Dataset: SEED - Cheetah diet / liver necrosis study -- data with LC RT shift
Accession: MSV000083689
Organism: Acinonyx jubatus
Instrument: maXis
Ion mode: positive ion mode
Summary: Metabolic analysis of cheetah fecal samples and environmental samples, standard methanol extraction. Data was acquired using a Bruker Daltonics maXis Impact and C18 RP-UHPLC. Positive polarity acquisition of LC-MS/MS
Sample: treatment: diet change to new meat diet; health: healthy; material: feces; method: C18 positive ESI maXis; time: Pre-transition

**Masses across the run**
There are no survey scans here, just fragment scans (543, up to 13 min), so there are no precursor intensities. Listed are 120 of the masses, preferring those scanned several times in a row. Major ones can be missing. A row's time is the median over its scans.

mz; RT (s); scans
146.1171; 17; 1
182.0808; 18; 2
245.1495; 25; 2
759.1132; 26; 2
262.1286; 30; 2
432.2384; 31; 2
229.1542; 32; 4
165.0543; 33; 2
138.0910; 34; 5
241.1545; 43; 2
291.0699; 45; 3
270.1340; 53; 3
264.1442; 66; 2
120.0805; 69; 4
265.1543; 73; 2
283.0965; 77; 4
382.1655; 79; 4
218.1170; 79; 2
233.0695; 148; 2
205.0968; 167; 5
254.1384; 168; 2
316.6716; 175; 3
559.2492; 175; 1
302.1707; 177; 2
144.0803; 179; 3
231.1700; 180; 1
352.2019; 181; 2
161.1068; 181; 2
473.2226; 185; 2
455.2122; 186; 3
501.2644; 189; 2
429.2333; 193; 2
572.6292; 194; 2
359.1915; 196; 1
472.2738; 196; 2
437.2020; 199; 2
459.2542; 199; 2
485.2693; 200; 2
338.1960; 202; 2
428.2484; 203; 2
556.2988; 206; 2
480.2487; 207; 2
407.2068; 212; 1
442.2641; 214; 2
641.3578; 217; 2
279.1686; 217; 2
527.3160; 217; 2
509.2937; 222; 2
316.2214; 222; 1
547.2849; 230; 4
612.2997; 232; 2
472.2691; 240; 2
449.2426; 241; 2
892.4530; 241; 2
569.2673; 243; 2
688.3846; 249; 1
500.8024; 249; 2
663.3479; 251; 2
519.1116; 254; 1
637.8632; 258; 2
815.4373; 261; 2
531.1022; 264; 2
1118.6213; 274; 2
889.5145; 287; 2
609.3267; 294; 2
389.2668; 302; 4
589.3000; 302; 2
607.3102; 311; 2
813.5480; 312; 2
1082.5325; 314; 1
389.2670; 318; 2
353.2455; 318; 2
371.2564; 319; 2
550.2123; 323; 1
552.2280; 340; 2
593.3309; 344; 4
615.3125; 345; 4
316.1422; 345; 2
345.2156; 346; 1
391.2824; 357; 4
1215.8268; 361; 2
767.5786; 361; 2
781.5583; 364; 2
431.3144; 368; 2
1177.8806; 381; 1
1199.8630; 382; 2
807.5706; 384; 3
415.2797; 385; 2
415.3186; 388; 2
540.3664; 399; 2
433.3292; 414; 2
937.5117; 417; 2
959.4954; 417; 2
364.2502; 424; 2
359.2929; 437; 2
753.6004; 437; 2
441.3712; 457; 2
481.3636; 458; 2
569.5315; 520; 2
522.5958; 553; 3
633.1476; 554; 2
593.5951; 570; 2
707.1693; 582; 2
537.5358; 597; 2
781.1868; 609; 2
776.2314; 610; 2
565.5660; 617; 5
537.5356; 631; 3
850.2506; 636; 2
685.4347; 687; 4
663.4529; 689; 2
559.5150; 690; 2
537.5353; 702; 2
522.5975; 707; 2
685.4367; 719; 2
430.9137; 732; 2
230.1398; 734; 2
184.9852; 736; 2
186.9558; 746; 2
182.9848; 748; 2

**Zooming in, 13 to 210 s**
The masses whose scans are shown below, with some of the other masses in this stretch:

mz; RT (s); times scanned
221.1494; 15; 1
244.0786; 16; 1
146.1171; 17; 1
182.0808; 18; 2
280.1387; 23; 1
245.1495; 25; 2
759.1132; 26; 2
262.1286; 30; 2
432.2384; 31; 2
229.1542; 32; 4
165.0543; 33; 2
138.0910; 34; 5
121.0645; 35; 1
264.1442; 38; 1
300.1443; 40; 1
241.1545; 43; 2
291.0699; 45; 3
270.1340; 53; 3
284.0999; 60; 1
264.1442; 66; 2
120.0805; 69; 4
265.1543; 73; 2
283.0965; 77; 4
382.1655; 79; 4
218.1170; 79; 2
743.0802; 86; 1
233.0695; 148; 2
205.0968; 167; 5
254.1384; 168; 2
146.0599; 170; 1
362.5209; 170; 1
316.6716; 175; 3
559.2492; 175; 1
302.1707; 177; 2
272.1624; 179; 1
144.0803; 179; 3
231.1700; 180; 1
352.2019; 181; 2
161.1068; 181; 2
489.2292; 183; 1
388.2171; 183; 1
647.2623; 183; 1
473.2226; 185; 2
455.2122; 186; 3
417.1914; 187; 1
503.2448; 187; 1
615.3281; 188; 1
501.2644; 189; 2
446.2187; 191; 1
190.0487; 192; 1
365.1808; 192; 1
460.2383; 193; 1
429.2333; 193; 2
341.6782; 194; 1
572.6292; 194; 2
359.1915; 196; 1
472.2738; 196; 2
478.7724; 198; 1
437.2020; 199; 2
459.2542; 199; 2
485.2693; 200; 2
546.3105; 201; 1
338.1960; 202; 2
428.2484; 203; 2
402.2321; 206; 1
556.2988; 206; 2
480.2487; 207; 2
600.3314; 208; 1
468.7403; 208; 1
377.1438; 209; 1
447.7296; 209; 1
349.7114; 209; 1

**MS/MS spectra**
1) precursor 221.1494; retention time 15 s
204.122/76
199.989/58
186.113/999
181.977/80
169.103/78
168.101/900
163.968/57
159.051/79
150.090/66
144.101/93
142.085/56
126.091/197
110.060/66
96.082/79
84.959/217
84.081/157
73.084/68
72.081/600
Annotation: Mass differences fit H2O + NH3 to 186.113. Small ions: 72.081 C4H10N+. No confident formula. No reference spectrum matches.

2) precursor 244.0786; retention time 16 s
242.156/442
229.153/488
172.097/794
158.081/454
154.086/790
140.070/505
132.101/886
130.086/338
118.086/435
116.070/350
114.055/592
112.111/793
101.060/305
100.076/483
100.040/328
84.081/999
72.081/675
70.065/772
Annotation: Best ion formula, uncertain: C8H15NNaO6+. Another ion of the same compound would help confirm this. Confidence 0.70.
Peak assignments: 70.065 = C4H8N+ | 72.081 = C4H10N+ | 84.081 = C5H10N+ | 100.040 = C4H6NO2+ | 114.055 = C5H8NO2+ | 116.070 = C5H10NO2+ | 118.086 = C5H12NO2+ | 130.086 = C6H12NO2+ | 132.101 = C6H14NO2+ | 140.070 = C7H10NO2+

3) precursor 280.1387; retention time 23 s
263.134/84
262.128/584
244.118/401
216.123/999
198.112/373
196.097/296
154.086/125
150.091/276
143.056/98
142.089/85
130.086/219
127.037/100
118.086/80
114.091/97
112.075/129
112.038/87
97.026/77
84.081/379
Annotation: Ion C11H22NO7+, likely [M+H]+ of C11H21NO7; structure open.

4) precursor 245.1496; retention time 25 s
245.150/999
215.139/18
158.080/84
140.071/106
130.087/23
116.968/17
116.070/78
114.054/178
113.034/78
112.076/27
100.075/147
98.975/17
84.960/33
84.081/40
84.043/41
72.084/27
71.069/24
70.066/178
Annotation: Mass differences fit CH2O to 215.139. Small ions: 116.070 C5H10NO2+, 114.054 C5H8NO2+, 113.034 C4H5N2O2+, 100.075 C5H10NO+, 84.081 C5H10N+. Commonly read as 84.081 (lysine or pipecolate immonium), though other structures fit. No confident formula. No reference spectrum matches.

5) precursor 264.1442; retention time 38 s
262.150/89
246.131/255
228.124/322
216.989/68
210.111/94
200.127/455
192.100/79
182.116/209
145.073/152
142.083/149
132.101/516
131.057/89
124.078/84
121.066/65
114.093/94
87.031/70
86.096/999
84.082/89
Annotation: Ion C11H22NO6+, likely [M+H]+ of C11H21NO6; structure open. A better scan would help confirm this. Confidence 0.78.
Chance of each structure for C11H21NO6 [M+H]+: 14% CC(C)CC(NCC(=O)C(O)C(O)CO)C(=O)O | 12% CC(C)CC(NCC1(O)OCC(O)C1O)C(=O)O (in silico) | 74% other
Peak assignments: 86.096 = C5H12N+ | 132.101 = C6H14NO2+ | 182.116 = C10H16NO2+ | 200.127 = C10H18NO3+ (loss of CH2O2 + H2O) | 210.111 = C11H16NO3+ (loss of 3 H2O) | 246.131 = C11H20NO5+ (loss of H2O)

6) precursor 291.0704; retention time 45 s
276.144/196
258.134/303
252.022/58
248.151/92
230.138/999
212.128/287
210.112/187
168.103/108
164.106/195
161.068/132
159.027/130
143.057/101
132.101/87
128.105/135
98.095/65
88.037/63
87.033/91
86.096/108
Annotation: Small ions: 86.096 C5H12N+. No confident formula. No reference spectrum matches.

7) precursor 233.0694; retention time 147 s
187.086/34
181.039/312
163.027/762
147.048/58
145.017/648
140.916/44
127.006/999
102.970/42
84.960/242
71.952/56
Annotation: Likely calcium adduct ion: CaC8H17O5+. Confidence 0.85.

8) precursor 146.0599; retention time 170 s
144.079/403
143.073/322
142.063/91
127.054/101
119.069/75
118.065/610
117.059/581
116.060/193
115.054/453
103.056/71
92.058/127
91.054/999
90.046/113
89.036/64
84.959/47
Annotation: Ion formula C9H8NO+; adduct and structure open. Possibly formed in the source.

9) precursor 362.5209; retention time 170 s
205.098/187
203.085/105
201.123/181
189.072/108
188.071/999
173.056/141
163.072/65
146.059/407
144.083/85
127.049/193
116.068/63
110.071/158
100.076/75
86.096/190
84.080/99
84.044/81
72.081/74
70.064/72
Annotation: Small ions: 127.049 C5H7N2O2+, 86.096 C5H12N+, 84.080 C5H10N+, 84.044 C4H6NO+. Commonly read as 86.096 (leucine or isoleucine immonium), though other structures fit. No confident formula. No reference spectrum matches.

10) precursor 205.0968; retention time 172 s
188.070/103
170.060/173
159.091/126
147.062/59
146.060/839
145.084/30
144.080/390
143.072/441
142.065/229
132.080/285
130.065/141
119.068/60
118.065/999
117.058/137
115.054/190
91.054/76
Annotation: Neutral formula C11H12N2O2 ([M+H]+); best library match Tryptophan, SMILES NC(Cc1c[nH]c2ccccc12)C(=O)O. (Organoheterocyclic compounds / Indoles and derivatives).
Peak assignments: 91.054 = C7H7+ | 115.054 = C9H7+ (loss of C2H6N2O2) | 118.065 = C8H8N+ (piece *c1c[nH]c2ccccc12) | 130.065 = C9H8N+ indolylmethyl (quinolinium) | 132.080 = C9H10N+ (piece *Cc1c[nH]c2ccccc12) | 142.065 = C10H8N+ (loss of CH5NO2) | 143.072 = C10H9N+• | 144.080 = C10H10N+ (loss of CH3NO2) | 146.060 = C9H8NO+ (loss of C2H5NO) | 159.091 = C10H11N2+ tryptophan immonium | 170.060 = C11H8NO+ (loss of H2O + NH3) | 188.070 = C11H10NO2+ (loss of NH3)

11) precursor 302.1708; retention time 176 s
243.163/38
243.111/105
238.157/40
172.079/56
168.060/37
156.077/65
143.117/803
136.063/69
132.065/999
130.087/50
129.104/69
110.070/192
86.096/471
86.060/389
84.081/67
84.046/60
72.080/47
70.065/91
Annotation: Ion C13H24N3O5+, likely [M+H]+ of C13H23N3O5; structure open. Confidence 0.95. Class: Carboxylic acids and derivatives.
Chance of each structure for C13H23N3O5 [M+H]+: 13% CC(C)CC(NC(=O)CN)C(=O)N1CC(O)CC1C(=O)O | 6% CCC(C)C(NC(=O)CN)C(=O)N1CC(O)CC1C(=O)O (in silico) | 81% other
Peak assignments: 70.065 = C4H8N+ | 72.080 = C4H10N+ | 84.081 = C5H10N+ | 86.060 = C4H8NO+ | 86.096 = C5H12N+ | 110.070 = C5H8N3+ | 132.065 = C5H10NO3+ | 143.117 = C7H15N2O+ | 156.077 = C6H10N3O2+

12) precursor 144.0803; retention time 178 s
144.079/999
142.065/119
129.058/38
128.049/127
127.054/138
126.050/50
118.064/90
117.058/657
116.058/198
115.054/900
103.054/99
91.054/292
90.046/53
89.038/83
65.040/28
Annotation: Ion formula C10H10N+; adduct and structure open. Confidence 1.00. Class: Indoles and derivatives.
Peak assignments: 89.038 = C7H5+ (loss of C3H5N) | 91.054 = C7H7+ (loss of C3H3N) | 103.054 = C8H7+ (loss of C2H3N) | 115.054 = C9H7+ (loss of CH3N) | 118.064 = C8H8N+ (loss of C2H2) | 127.054 = C10H7+ (loss of NH3) | 128.049 = C9H6N+ (loss of CH4) | 144.079 = C10H10N+ precursor

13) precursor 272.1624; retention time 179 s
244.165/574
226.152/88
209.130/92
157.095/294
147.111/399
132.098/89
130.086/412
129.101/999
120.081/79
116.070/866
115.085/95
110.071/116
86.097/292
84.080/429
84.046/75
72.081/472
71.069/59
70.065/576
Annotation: Small ions: 116.070 C5H10NO2+, 84.080 C5H10N+, 72.081 C4H10N+, 70.065 C4H8N+. Commonly read as 84.080 (lysine or pipecolate immonium), 70.065 (proline immonium), though other structures fit. No confident formula. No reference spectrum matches.

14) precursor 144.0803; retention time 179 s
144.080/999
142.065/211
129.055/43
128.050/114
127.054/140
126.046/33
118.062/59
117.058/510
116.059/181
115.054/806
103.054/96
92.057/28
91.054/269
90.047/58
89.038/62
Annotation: Ion formula C10H10N+; adduct and structure open. Confidence 1.00.
Peak assignments: 89.038 = C7H5+ (loss of C3H5N) | 91.054 = C7H7+ (loss of C3H3N) | 103.054 = C8H7+ (loss of C2H3N) | 115.054 = C9H7+ (loss of CH3N) | 127.054 = C10H7+ (loss of NH3) | 144.080 = C10H10N+ precursor

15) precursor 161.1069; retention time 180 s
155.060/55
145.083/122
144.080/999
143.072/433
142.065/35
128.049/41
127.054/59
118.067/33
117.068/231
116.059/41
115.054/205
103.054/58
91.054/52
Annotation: [M+H]+ of C10H12N2, probably Tryptamine, NCCc1c[nH]c2ccccc12. Confidence 0.83. Class: Indoles and derivatives.
Chance of each structure for C10H12N2 [M+H]+: 83% Tryptamine, NCCc1c[nH]c2ccccc12 | 17% other
Peak assignments: 91.054 = C7H7+ (loss of C3H6N2) | 103.054 = C8H7+ (loss of C2H6N2) | 115.054 = C9H7+ (loss of CH6N2) | 117.068 = C9H9+ (loss of CH4N2) | 143.072 = C10H9N+• | 144.080 = C10H10N+ (loss of NH3)

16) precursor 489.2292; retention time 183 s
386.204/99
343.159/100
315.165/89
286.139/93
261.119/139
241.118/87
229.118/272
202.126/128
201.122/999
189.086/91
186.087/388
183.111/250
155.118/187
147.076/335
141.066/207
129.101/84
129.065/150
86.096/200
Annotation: Best ion formula, uncertain: C22H34N4NaO7+. Another ion of the same compound would help confirm this. Confidence 0.70.
Peak assignments: 86.096 = C5H12N+ | 129.065 = C5H9N2O2+ | 129.101 = C6H13N2O+ | 147.076 = C5H11N2O3+ | 183.111 = C9H15N2O2+ | 201.122 = C9H17N2O3+ | 229.118 = C13H18NaO2+ | 261.119 = C12H18N2NaO3+ | 343.159 = C14H23N4O6+ | 386.204 = C19H29N3NaO4+

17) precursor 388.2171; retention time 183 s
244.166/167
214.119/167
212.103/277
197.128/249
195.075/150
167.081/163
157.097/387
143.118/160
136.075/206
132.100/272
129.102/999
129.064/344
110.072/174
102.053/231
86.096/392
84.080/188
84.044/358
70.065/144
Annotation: Ion C16H30N5O6+, likely [M+H]+ of C16H29N5O6; structure open. A better scan would help confirm this. Confidence 0.84.
Peak assignments: 70.065 = C4H8N+ | 84.044 = C4H6NO+ | 84.080 = C5H10N+ | 86.096 = C5H12N+ | 102.053 = C4H8NO2+ | 129.064 = C5H9N2O2+ | 129.102 = C6H13N2O+ | 136.075 = C8H10NO+ | 143.118 = C7H15N2O+ | 157.097 = C7H13N2O2+ | 167.081 = C8H11N2O2+ | 195.075 = C9H11N2O3+ | 212.103 = C9H14N3O3+

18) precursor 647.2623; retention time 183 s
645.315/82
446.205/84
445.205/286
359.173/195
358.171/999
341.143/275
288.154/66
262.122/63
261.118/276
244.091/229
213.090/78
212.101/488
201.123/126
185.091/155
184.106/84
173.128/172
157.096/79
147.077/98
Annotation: Small ions: 173.128 C8H17N2O2+, 157.096 C7H13N2O2+. No confident formula. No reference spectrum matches.

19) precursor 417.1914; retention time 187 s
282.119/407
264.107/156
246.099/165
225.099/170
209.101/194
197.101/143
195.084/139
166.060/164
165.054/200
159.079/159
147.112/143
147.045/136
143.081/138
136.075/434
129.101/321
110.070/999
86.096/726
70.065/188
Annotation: Small ions: 166.060 C7H8N3O2+, 147.112 C6H15N2O2+, 143.081 C6H11N2O2+, 136.075 C8H10NO+, 129.101 C6H13N2O+, 110.070 C5H8N3+, 86.096 C5H12N+. Commonly read as 136.075 (tyrosine immonium), 110.070 (histidine immonium), 86.096 (leucine or isoleucine immonium), though other structures fit. No confident formula. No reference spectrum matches.

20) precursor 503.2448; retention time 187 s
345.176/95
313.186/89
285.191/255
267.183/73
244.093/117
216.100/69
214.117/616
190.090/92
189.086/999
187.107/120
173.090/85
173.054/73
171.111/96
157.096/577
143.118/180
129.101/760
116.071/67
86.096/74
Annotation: Small ions: 157.096 C7H13N2O2+, 129.101 C6H13N2O+, 86.096 C5H12N+. No confident formula. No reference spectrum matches.

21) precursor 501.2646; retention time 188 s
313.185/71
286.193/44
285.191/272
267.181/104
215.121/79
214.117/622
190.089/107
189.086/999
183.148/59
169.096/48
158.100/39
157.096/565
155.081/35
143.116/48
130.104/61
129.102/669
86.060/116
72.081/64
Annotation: Ion C21H37N6O8+, likely [M+H]+ of C21H36N6O8; structure open. Confidence 0.91. Class: Carboxylic acids and derivatives.
Chance of each structure for C21H36N6O8 [M+H]+: 14% CC(C)C(NC(=O)CN)C(=O)NCC(=O)NC(C(=O)N1CC(O)CC1C(=O)NCC(=O)O)C(C)C (in silico) | 86% other
Peak assignments: 72.081 = C4H10N+ | 86.060 = C4H8NO+ | 129.102 = C6H13N2O+ | 143.116 = C7H15N2O+ | 157.096 = C7H13N2O2+ | 169.096 = C8H13N2O2+ | 183.148 = C10H19N2O+ | 189.086 = C7H13N2O4+ | 214.117 = C9H16N3O3+ | 285.191 = C13H25N4O3+ | 313.185 = C14H25N4O4+

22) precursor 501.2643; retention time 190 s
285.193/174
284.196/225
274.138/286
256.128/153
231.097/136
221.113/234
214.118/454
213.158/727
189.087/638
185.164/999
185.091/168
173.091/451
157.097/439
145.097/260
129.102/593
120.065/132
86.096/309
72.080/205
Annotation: Ion C21H37N6O8+, likely [M+H]+ of C21H36N6O8; structure open. Confidence 0.85. Class: Carboxylic acids and derivatives. A better scan would help confirm this.
Chance of each structure for C21H36N6O8 [M+H]+: 12% CC(C)C(NC(=O)CN)C(=O)NCC(=O)NC(C(=O)N1CC(O)CC1C(=O)NCC(=O)O)C(C)C (in silico) | 88% other
Peak assignments: 72.080 = C4H10N+ | 86.096 = C5H12N+ | 120.065 = C4H10NO3+ | 129.102 = C6H13N2O+ | 145.097 = C6H13N2O2+ | 157.097 = C7H13N2O2+ | 173.091 = C7H13N2O3+ | 185.091 = C8H13N2O3+ | 185.164 = C10H21N2O+ | 213.158 = C11H21N2O2+ | 214.118 = C9H16N3O3+ | 231.097 = C10H11N6O+ | 256.128 = C11H18N3O4+ | 274.138 = C11H20N3O5+

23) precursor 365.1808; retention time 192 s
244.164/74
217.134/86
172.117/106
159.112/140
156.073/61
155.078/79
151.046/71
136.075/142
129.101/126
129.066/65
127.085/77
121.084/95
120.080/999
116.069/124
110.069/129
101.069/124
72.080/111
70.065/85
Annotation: Small ions: 159.112 C7H15N2O2+, 136.075 C8H10NO+, 129.101 C6H13N2O+, 120.080 C8H10N+, 72.080 C4H10N+, 70.065 C4H8N+. Commonly read as 120.080 (phenylalanine immonium), though other structures fit. No confident formula. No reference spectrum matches.

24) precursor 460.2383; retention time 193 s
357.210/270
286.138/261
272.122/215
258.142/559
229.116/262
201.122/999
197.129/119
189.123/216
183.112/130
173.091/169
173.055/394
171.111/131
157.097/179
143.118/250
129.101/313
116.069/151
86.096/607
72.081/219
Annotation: Best ion formula, uncertain: C19H34N5O8+. Confidence 0.69.
Peak assignments: 72.081 = C4H10N+ | 86.096 = C5H12N+ | 129.101 = C6H13N2O+ | 143.118 = C7H15N2O+ | 157.097 = C7H13N2O2+ | 171.111 = C8H15N2O2+ | 173.055 = C6H9N2O4+ | 173.091 = C7H13N2O3+ | 183.112 = C9H15N2O2+ | 201.122 = C9H17N2O3+ | 229.116 = C10H17N2O4+ | 258.142 = C11H20N3O4+ | 272.122 = C11H18N3O5+ | 286.138 = C12H20N3O5+ | 357.210 = C16H29N4O5+

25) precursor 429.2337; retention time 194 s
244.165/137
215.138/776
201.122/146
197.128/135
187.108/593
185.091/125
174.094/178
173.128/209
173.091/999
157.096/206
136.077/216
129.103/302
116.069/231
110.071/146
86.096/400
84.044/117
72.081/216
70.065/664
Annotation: Ion C19H33N4O7+, likely [M+H]+ of C19H32N4O7; structure open. Confidence 0.94.
Chance of each structure for C19H32N4O7 [M+H]+: 17% CC(C)C(N)C(=O)NC(CC(=O)O)C(=O)N1CCCC1C(=O)NC(C(=O)O)C(C)C (in silico) | 3% CC(C)C(NC(=O)C1CCCN1C(=O)C(NC(=O)C(N)CC(=O)O)C(C)C)C(=O)O (in silico) | 80% other
Peak assignments: 70.065 = C4H8N+ | 72.081 = C4H10N+ | 84.044 = C4H6NO+ | 86.096 = C5H12N+ | 110.071 = C5H8N3+ | 157.096 = C7H13N2O2+ | 173.091 = C7H13N2O3+ | 173.128 = C8H17N2O2+ | 185.091 = C8H13N2O3+ | 201.122 = C9H17N2O3+ | 215.138 = C10H19N2O3+

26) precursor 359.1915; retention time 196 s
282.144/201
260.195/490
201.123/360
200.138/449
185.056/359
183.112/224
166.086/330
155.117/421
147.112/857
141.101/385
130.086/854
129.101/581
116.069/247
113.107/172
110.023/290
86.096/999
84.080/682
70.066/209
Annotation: Ion C15H27N4O6+, likely [M+H]+ of C15H26N4O6; structure open. A better scan would help confirm this. Confidence 0.83.
Peak assignments: 84.080 = C5H10N+ | 86.096 = C5H12N+ | 110.023 = C5H4NO2+ | 113.107 = C6H13N2+ | 116.069 = C5H10NO2+ | 129.101 = C6H13N2O+ | 130.086 = C6H12NO2+ | 141.101 = C7H13N2O+ | 147.112 = C6H15N2O2+ | 155.117 = C8H15N2O+ | 166.086 = C9H12NO2+ | 183.112 = C9H15N2O2+ | 200.138 = C9H18N3O2+ | 201.123 = C9H17N2O3+ | 260.195 = C12H26N3O3+ (loss of C3HNO3) | 282.144 = C13H20N3O4+ (loss of C2H7NO2)

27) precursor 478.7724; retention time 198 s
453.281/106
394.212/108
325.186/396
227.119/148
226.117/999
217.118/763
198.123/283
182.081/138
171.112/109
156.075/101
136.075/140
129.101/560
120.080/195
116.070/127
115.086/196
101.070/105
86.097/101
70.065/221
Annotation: Small ions: 171.112 C8H15N2O2+, 136.075 C8H10NO+, 129.101 C6H13N2O+, 120.080 C8H10N+, 116.070 C5H10NO2+, 115.086 C5H11N2O+, 101.070 C4H9N2O+, 70.065 C4H8N+. Commonly read as 120.080 (phenylalanine immonium), 70.065 (proline immonium), though other structures fit. No confident formula. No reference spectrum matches.

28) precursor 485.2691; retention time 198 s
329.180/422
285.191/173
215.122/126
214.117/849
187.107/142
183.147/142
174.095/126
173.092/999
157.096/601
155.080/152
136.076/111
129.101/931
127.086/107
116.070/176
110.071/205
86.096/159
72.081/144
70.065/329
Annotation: Ion C21H37N6O7+, likely [M+H]+ of C21H36N6O7; structure open. Confidence 0.85. Class: Polypeptides.
Chance of each structure for C21H36N6O7 [M+H]+: 19% CC(C)C(NC(=O)CN)C(=O)NCC(=O)NC(C(=O)N1CCCC1C(=O)NCC(=O)O)C(C)C (in silico) | 81% other
Peak assignments: 70.065 = C4H8N+ | 72.081 = C4H10N+ | 86.096 = C5H12N+ | 110.071 = C5H8N3+ | 116.070 = C5H10NO2+ | 127.086 = C6H11N2O+ | 129.101 = C6H13N2O+ | 136.076 = C8H10NO+ | 155.080 = C7H11N2O2+ | 157.096 = C7H13N2O2+ | 173.092 = C7H13N2O3+ | 183.147 = C10H19N2O+ | 187.107 = C8H15N2O3+ | 214.117 = C9H16N3O3+ | 285.191 = C13H25N4O3+ | 329.180 = C14H25N4O5+

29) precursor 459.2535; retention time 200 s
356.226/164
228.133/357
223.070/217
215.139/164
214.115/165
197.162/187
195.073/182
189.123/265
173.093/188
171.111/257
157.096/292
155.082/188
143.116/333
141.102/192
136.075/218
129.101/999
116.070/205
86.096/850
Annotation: Small ions: 141.102 C7H13N2O+, 136.075 C8H10NO+, 129.101 C6H13N2O+, 116.070 C5H10NO2+, 86.096 C5H12N+. Commonly read as 136.075 (tyrosine immonium), 86.096 (leucine or isoleucine immonium), though other structures fit. No confident formula. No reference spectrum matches.

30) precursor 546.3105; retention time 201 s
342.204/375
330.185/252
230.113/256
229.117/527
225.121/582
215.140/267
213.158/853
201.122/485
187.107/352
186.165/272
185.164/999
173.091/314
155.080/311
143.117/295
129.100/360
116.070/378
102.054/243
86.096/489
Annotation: Ion C24H44N5O9+, likely [M+H]+ of C24H43N5O9; structure open. A better scan would help confirm this. Confidence 0.88.
Peak assignments: 86.096 = C5H12N+ | 102.054 = C4H8NO2+ | 116.070 = C5H10NO2+ | 143.117 = C7H15N2O+ | 155.080 = C7H11N2O2+ | 173.091 = C7H13N2O3+ | 185.164 = C10H21N2O+ | 187.107 = C8H15N2O3+ | 201.122 = C9H17N2O3+ | 213.158 = C11H21N2O2+ | 215.140 = C13H17N3+• | 225.121 = C9H15N5O2+• | 229.117 = C10H17N2O4+ | 330.185 = C11H28N3O8+ | 342.204 = C21H28NO3+

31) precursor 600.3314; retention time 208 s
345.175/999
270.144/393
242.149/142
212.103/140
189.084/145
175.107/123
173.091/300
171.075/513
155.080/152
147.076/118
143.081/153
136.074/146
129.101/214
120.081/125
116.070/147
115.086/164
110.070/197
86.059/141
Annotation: Best ion formula, uncertain: C26H46N7O9+. A better scan would help confirm this. Confidence 0.63.
Peak assignments: 86.059 = C4H8NO+ | 110.070 = C5H8N3+ | 115.086 = C5H11N2O+ | 116.070 = C5H10NO2+ | 129.101 = C6H13N2O+ | 136.074 = C6H8N4+• | 143.081 = C6H11N2O2+ | 147.076 = C5H11N2O3+ | 155.080 = C7H11N2O2+ | 171.075 = C7H11N2O3+ | 173.091 = C7H13N2O3+ | 175.107 = C7H15N2O3+ | 212.103 = C9H14N3O3+ | 242.149 = C11H20N3O3+ | 270.144 = C13H16N7+ | 345.175 = C14H25N4O6+

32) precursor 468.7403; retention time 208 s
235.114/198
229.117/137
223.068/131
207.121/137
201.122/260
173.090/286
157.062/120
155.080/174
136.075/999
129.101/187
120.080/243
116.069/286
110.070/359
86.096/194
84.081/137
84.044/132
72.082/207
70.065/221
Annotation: Small ions: 173.090 C7H13N2O3+, 155.080 C7H11N2O2+, 136.075 C8H10NO+, 129.101 C6H13N2O+, 120.080 C8H10N+, 86.096 C5H12N+, 84.044 C4H6NO+, 70.065 C4H8N+. Commonly read as 136.075 (tyrosine immonium), 120.080 (phenylalanine immonium), 86.096 (leucine or isoleucine immonium), though other structures fit. No confident formula. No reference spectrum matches.

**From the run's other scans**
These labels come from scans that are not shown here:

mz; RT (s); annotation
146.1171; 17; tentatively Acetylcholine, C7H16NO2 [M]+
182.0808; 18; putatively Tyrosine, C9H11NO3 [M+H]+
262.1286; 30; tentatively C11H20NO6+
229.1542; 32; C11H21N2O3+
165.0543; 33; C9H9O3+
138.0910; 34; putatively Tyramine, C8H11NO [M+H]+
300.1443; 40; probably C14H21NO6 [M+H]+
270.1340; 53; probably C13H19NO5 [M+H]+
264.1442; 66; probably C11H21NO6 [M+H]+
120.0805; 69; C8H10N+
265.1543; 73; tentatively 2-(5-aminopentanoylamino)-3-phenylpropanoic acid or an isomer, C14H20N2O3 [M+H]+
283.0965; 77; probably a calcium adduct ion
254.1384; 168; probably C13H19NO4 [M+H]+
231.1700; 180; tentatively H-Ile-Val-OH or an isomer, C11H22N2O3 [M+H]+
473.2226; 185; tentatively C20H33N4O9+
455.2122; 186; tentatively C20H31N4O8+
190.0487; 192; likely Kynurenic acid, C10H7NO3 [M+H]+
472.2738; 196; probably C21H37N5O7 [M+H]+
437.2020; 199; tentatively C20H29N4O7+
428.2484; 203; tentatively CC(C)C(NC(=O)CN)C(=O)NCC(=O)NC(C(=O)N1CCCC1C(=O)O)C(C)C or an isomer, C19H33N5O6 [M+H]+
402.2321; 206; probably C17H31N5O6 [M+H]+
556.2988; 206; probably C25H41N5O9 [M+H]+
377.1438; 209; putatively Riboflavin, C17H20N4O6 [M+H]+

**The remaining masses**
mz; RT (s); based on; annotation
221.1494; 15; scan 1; unknown
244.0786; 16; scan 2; tentatively C8H15NNaO6+
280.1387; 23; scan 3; probably C11H21NO7 [M+H]+
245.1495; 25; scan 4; unknown
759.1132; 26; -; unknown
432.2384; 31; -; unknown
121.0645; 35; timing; probably [M+H-NH3]+ of the molecule that gives 138.0910 (putatively Tyramine)
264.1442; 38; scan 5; probably C11H21NO6 [M+H]+
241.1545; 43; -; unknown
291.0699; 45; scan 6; unknown
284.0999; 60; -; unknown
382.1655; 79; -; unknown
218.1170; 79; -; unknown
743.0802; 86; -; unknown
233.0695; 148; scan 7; probably a calcium adduct ion
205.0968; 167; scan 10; putatively Tryptophan, C11H12N2O2 [M+H]+
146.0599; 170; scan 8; probably C9H8NO+
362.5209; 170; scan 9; unknown
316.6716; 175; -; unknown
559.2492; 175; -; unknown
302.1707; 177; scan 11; probably C13H23N3O5 [M+H]+
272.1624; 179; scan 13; unknown
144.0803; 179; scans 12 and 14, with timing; probably [M+H-NH3]+ of the molecule that gives 161.1068 (likely Tryptamine)
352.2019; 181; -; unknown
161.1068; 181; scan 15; likely Tryptamine, C10H12N2 [M+H]+
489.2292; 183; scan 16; tentatively C22H34N4NaO7+
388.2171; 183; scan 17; probably C16H29N5O6 [M+H]+
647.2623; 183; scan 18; unknown
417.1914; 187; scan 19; unknown
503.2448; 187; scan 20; unknown
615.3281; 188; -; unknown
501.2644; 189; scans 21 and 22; probably C21H36N6O8 [M+H]+
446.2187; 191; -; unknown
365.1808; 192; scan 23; unknown
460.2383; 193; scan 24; tentatively C19H34N5O8+
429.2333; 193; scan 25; probably C19H32N4O7 [M+H]+
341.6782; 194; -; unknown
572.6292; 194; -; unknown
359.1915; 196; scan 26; probably C15H26N4O6 [M+H]+
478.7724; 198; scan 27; unknown
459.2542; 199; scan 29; unknown
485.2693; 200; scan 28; probably C21H36N6O7 [M+H]+
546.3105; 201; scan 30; probably C24H43N5O9 [M+H]+
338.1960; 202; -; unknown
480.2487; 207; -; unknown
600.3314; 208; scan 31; tentatively C26H46N7O9+
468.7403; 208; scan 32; unknown
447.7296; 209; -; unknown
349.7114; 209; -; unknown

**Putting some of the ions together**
- At 34 s, 2 masses probably come from one molecule, putatively Tyramine (C8H11NO): 138.0910 [M+H]+ and 121.0645 [M+H-NH3]+.
- At 181 s, 2 masses probably come from one molecule, likely Tryptamine (C10H12N2): 161.1068 [M+H]+ and 144.0803 [M+H-NH3]+.